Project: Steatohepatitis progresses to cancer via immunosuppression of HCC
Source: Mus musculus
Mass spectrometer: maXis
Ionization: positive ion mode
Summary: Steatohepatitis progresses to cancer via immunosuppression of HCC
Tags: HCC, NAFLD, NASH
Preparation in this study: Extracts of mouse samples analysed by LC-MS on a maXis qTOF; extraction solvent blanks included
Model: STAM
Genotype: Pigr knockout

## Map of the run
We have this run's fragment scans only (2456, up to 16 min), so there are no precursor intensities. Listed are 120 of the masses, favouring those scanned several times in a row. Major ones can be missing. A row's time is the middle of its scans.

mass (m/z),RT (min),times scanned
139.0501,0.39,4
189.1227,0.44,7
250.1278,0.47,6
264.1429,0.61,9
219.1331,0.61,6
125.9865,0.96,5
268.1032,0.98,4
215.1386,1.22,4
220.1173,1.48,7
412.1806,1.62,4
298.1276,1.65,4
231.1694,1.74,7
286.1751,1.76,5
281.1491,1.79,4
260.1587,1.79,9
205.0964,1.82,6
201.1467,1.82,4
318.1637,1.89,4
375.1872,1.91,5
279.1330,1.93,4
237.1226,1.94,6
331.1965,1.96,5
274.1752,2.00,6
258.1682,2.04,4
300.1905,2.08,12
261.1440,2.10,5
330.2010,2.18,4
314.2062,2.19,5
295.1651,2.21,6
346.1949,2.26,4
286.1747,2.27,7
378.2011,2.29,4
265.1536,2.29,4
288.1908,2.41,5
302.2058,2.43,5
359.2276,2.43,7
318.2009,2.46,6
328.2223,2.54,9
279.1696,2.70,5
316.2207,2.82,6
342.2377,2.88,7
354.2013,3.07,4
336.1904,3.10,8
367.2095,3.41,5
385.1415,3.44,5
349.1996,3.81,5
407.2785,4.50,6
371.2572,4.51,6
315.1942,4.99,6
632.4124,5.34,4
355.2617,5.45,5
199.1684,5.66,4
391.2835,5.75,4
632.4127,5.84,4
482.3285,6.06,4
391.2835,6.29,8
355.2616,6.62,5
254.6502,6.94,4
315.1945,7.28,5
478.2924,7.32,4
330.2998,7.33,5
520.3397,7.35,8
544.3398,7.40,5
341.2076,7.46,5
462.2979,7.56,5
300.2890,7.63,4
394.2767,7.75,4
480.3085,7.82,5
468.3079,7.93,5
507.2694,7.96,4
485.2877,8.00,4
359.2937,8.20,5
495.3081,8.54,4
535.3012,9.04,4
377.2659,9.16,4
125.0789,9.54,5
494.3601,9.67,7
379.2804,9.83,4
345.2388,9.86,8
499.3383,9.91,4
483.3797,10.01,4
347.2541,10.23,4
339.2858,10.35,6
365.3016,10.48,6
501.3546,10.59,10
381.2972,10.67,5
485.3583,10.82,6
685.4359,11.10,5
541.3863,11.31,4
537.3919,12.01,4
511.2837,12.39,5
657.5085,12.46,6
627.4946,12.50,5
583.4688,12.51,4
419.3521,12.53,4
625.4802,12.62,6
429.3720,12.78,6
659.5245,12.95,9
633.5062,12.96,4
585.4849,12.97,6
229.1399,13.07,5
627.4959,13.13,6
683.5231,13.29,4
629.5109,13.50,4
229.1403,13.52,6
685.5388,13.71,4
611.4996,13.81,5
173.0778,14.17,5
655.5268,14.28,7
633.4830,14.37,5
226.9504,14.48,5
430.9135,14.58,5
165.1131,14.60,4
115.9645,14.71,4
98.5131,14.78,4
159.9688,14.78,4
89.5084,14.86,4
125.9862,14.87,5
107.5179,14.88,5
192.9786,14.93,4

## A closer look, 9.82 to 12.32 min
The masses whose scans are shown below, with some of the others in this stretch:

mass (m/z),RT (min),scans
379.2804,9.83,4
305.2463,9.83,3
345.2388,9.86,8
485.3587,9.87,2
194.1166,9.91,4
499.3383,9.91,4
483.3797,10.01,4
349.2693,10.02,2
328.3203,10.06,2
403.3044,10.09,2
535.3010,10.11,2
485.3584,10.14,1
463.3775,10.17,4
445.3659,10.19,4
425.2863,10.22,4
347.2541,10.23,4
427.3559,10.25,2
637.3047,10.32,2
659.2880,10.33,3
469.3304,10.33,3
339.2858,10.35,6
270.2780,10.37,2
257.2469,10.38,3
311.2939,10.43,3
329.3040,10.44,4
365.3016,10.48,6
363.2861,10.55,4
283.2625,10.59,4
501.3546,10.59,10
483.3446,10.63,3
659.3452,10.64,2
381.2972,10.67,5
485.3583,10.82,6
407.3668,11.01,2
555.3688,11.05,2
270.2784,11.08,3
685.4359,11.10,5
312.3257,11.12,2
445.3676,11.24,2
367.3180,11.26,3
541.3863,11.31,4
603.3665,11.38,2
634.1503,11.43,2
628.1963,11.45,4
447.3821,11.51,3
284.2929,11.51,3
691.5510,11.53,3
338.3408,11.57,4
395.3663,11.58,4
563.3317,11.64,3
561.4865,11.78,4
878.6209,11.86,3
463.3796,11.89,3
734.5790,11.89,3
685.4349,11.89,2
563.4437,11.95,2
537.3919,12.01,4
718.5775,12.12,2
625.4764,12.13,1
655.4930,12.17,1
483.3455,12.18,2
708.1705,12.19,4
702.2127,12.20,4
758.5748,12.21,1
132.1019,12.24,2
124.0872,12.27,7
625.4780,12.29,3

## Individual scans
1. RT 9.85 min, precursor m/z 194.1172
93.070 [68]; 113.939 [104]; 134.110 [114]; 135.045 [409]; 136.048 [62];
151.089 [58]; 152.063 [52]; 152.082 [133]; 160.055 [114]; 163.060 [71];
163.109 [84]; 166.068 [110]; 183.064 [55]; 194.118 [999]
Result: Tentative composition C11H16NO2+.

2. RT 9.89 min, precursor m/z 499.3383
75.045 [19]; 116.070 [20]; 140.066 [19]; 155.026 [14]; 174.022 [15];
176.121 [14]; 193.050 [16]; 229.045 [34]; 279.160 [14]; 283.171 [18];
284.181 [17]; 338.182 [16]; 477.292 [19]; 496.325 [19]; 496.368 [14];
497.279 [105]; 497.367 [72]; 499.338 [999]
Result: Tentative composition C29H48NaO5+. This spectrum alone may not be enough to confirm it.

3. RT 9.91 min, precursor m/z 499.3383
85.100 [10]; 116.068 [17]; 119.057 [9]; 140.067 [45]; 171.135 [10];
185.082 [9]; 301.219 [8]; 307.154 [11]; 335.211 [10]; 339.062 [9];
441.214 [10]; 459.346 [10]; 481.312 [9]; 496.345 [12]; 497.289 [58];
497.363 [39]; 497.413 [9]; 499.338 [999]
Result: Fragments with one fitting formula: 85.100 C6H13+.

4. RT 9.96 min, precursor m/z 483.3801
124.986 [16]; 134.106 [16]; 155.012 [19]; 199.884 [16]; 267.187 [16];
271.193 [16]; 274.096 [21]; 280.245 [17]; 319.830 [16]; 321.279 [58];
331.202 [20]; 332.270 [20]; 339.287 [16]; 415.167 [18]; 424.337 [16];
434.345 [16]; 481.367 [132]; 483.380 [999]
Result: Tentative composition C30H52NaO3+. A better scan would help confirm this.

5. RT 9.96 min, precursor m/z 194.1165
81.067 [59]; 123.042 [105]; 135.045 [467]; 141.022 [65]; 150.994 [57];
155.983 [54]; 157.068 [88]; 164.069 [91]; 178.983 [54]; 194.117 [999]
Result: Ion formula C11H16NO2+; adduct and structure open. A better scan would help confirm this.

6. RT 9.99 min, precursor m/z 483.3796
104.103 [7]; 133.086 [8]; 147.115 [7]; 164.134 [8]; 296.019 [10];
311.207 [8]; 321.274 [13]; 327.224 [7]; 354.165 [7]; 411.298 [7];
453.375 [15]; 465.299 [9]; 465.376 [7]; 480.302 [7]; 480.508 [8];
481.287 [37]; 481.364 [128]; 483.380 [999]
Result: Tentative composition C30H52NaO3+. A better scan would help confirm this.

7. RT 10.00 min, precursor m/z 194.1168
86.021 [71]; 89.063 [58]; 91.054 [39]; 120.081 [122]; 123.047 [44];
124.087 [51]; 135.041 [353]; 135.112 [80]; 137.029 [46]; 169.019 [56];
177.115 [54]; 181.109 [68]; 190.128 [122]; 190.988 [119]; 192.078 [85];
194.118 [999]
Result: Ion C11H16NO2+, likely [M+H]+ of C11H15NO2; structure open.

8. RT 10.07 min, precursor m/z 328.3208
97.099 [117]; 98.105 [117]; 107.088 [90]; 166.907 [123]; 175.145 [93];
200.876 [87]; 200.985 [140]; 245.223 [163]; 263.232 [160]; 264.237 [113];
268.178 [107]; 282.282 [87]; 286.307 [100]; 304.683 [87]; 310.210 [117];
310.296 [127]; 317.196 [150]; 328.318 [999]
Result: Tentative composition C20H42NO2+. Some main peaks are unassigned, so the spectrum may be mixed.

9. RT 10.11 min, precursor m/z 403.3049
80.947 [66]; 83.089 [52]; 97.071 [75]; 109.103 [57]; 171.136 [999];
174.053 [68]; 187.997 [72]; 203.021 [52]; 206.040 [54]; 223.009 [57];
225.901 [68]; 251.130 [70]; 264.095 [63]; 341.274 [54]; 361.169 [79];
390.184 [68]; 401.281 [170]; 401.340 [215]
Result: Tentatively Triethylene glycol bis(2-ethylhexanoate), CCCCC(CC)C(=O)OCCOCCOCCOC(=O)C(CC)CCCC or a related isomer (C22H42O6, [M+H]+). Estimated probability 0.54.
Peak assignments: 171.136: C10H19O2+
Ranked candidates for C22H42O6 [M+H]+: Triethylene glycol bis(2-ethylhexanoate), CCCCC(CC)C(=O)OCCOCCOCCOC(=O)C(CC)CCCC, p=0.10; something else, p=0.90

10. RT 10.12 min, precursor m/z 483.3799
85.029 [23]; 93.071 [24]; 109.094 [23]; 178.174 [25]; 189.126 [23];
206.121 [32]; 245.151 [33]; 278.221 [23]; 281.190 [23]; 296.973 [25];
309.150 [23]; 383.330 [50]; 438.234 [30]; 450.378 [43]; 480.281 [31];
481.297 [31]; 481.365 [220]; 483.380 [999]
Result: Tentative composition C30H52NaO3+. A better scan would help confirm this.

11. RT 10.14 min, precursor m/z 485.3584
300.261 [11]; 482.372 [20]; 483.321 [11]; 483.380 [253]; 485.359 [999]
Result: Ion formula C29H50NaO4+; adduct and structure open. Another ion of the same compound would help confirm this.

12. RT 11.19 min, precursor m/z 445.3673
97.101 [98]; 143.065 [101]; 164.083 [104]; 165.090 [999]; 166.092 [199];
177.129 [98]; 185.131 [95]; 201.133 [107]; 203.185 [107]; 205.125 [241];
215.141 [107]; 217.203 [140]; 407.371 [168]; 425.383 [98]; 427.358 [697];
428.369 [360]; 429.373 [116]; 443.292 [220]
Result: Ion formula C29H49O3+; adduct and structure open. Estimated probability 0.96. Class: Prenol lipids.
Peak assignments: 97.101: C7H13+; 165.090: C10H13O2+; 185.131: C14H17+; 215.141: C15H19O+; 427.358: C29H47O2+ (loss of H2O)

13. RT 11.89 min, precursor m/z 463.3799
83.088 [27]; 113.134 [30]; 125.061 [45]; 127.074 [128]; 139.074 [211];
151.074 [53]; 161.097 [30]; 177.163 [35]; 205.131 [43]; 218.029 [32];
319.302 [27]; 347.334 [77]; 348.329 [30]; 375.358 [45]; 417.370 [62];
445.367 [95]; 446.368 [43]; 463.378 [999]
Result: Ion formula C29H51O4+; adduct and structure open. A better scan would help confirm this. Estimated probability 0.92.
Peak assignments: 127.074: C7H11O2+; 139.074: C8H11O2+; 151.074: C9H11O2+; 177.163: C13H21+; 417.370: C28H49O2+ (loss of CH2O2); 445.367: C29H49O3+ (loss of H2O); 463.378: C29H51O4+ precursor
Ranked candidates for C29H50O4 [M+H]+: Alpha-Tocospiro A, CC(=O)C1(O)C(C)=C(C)C(=O)C12CCC(C)(CCCC(C)CCCC(C)CCCC(C)C)O2, p=0.17; CC1=C2CCC(C)(CCCC(C)CCCC(C)CCCC(C)C)OC23OC3(C)C(C)(O)C1=O, p=0.05; CC(=O)C12OC(C)(CCCC(C)CCCC(C)CCCC(C)C)CCC1(O)C(=O)C(C)=C2C, p=0.04; something else, p=0.74

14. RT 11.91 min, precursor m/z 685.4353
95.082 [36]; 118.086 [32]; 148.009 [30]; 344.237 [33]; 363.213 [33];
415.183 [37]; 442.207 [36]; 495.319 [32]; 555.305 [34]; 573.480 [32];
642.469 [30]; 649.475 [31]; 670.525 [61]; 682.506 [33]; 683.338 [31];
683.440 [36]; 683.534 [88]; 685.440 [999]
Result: Ion formula C42H63NaO4P+; adduct and structure open. Another ion of the same compound would help confirm this.

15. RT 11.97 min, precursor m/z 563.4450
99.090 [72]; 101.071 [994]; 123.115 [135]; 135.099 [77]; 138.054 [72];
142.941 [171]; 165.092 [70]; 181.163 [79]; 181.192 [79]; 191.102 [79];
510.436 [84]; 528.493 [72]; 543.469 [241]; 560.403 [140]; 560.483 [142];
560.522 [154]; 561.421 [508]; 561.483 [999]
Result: Fragments with one fitting formula: 101.071 C4H9N2O+.

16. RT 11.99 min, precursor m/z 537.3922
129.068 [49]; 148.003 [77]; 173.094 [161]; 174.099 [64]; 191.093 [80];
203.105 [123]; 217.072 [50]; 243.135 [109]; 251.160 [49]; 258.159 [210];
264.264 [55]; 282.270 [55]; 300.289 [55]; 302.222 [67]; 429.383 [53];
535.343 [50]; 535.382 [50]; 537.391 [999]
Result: Tentative composition C33H54NaO4+. Another ion of the same compound would help confirm this.

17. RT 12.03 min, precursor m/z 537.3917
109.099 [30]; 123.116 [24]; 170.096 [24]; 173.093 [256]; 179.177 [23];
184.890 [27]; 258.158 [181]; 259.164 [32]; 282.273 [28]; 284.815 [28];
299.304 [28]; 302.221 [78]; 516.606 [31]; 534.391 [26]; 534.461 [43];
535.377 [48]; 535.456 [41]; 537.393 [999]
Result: Tentative composition C33H54NaO4+. Another ion of the same compound would help confirm this. Estimated probability 0.59.
Peak assignments: 123.116: C9H15+; 173.093: C10H14NaO+; 537.393: C33H54NaO4+ precursor

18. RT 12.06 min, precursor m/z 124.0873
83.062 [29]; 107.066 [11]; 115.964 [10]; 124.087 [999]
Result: Tentative composition C6H10N3+. A better scan would help confirm this.

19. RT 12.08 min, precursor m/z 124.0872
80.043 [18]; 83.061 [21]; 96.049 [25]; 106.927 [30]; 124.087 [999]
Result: Ion formula C6H10N3+; adduct and structure open. A better scan would help confirm this.

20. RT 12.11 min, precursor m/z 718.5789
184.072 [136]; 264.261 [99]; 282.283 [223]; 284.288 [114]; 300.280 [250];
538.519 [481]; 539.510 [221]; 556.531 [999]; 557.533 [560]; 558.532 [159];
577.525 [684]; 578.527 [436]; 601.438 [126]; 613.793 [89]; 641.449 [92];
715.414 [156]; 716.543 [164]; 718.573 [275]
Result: [M+H]+ of HexCer 34:0;O3, C40H79NO9. A better scan would help confirm this. Estimated probability 0.90.
Peak assignments: 538.519: C34H68NO3+; 556.531: C34H70NO4+; 718.573: C40H80NO9+ precursor

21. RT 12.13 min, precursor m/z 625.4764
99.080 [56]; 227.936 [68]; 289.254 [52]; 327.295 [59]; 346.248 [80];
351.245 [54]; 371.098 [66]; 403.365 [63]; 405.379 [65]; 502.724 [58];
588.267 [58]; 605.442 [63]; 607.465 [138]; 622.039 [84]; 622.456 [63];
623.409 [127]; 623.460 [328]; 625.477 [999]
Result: Tentative composition C40H65O5+. A better scan would help confirm this.

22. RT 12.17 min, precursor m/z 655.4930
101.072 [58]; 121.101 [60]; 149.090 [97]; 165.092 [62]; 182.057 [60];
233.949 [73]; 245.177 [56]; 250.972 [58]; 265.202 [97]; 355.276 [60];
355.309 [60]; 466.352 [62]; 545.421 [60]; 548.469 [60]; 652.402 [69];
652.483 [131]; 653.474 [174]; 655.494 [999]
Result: Tentative composition C39H68NaO6+. Another ion of the same compound would help confirm this.

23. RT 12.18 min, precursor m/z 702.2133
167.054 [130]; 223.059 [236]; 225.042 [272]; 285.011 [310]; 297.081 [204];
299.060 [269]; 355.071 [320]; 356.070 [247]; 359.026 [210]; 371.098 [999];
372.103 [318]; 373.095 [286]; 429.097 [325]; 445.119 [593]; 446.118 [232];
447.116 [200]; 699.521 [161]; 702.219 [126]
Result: Likely siloxane background ion. Estimated probability 0.95.

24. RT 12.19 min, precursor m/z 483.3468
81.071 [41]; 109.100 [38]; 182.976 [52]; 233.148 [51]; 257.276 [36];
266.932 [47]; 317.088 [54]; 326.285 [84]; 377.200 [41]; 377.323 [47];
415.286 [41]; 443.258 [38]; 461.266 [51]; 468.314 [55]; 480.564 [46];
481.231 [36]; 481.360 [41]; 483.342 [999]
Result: Tentative composition C31H47O4+. A better scan would help confirm this.

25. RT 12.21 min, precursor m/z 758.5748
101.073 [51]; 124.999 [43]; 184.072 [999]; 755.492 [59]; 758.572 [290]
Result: Ion C42H81NO8P+, likely [M+H]+ of C42H80NO8P; structure open. Estimated probability 0.89.
Peak assignments: 124.999: C2H6O4P+; 184.072: C5H15NO4P+; 758.572: C42H81NO8P+ precursor

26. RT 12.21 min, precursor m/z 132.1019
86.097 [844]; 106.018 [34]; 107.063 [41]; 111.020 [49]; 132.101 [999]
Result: Tentatively Leucine, CC(C)CC(N)C(=O)O or a related isomer (C6H13NO2, [M+H]+). Estimated probability 0.66. Class: Carboxylic acids and derivatives. A better scan would help confirm this.
Peak assignments: 86.097: C5H12N+ (loss of CH2O2); 132.101: C6H14NO2+ precursor

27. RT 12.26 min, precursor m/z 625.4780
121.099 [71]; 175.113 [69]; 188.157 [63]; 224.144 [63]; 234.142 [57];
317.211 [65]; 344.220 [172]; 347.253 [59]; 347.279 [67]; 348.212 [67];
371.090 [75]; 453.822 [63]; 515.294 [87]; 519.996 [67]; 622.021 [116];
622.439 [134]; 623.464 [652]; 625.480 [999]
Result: Tentative composition C38H66NaO5+. Another ion of the same compound would help confirm this.

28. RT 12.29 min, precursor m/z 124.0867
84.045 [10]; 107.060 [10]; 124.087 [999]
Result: Tentative composition C6H10N3+. A better scan would help confirm this.

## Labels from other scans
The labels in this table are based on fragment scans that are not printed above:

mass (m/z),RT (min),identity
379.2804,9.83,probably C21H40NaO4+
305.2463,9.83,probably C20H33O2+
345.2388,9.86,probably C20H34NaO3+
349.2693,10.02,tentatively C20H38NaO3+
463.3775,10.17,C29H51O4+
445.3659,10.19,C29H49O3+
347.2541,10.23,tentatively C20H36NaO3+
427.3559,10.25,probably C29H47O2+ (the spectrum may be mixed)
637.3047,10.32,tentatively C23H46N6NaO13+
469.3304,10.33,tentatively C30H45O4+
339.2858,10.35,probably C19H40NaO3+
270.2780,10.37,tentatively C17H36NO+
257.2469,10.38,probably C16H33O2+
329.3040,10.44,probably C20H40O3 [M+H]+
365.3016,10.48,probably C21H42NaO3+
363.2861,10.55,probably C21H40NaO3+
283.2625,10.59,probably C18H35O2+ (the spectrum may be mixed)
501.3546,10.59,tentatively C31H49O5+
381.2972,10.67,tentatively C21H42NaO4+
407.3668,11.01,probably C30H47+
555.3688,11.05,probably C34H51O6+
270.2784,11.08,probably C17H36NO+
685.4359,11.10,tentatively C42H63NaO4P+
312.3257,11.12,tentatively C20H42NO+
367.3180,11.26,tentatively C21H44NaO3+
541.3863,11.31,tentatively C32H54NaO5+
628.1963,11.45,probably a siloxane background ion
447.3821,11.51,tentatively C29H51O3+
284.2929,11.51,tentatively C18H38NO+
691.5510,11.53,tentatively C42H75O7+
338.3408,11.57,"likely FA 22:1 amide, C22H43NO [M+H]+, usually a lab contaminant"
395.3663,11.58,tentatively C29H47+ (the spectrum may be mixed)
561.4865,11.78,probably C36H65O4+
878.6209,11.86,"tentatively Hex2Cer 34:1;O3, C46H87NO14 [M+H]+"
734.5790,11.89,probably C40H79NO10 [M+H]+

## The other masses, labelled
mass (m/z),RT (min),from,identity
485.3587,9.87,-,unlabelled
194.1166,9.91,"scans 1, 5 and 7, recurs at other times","probably C11H15NO2 [M+H]+ (perhaps background, or a peak's tail)"
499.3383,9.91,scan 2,tentatively C29H48NaO5+
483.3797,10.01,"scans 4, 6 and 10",tentatively C30H52NaO3+
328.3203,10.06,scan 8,tentatively C20H42NO2+ (the spectrum may be mixed)
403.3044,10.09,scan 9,"tentatively Triethylene glycol bis(2-ethylhexanoate) or an isomer, C22H42O6 [M+H]+, usually a lab contaminant"
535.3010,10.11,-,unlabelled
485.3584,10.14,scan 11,probably C29H50NaO4+
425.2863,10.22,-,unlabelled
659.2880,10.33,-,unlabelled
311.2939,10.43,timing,probably [M+H-H2O]+ of the molecule that gives 329.3040 (C20H40O3)
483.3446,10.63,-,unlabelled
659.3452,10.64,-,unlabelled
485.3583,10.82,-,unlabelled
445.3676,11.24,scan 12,C29H49O3+
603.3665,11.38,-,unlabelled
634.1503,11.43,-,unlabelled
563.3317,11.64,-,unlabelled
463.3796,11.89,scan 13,probably C29H51O4+
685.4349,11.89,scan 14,probably C42H63NaO4P+
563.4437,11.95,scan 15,unlabelled
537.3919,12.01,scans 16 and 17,tentatively C33H54NaO4+
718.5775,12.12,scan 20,"likely HexCer 34:0;O3, C40H79NO9 [M+H]+"
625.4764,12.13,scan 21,tentatively C40H65O5+
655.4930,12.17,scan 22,tentatively C39H68NaO6+
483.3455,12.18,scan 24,tentatively C31H47O4+
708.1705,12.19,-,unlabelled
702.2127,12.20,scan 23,probably a siloxane background ion
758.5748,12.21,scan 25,probably C42H80NO8P [M+H]+
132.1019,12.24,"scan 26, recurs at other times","tentatively Leucine or an isomer, C6H13NO2 [M+H]+ (perhaps background, or a peak's tail)"
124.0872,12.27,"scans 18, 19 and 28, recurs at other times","tentatively C6H10N3+ (perhaps background, or a peak's tail)"
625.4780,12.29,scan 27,tentatively C38H66NaO5+

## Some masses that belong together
- At 10.44 min, 2 masses probably come from one molecule, C20H40O3: 329.3040 [M+H]+ and 311.2939 [M+H-H2O]+.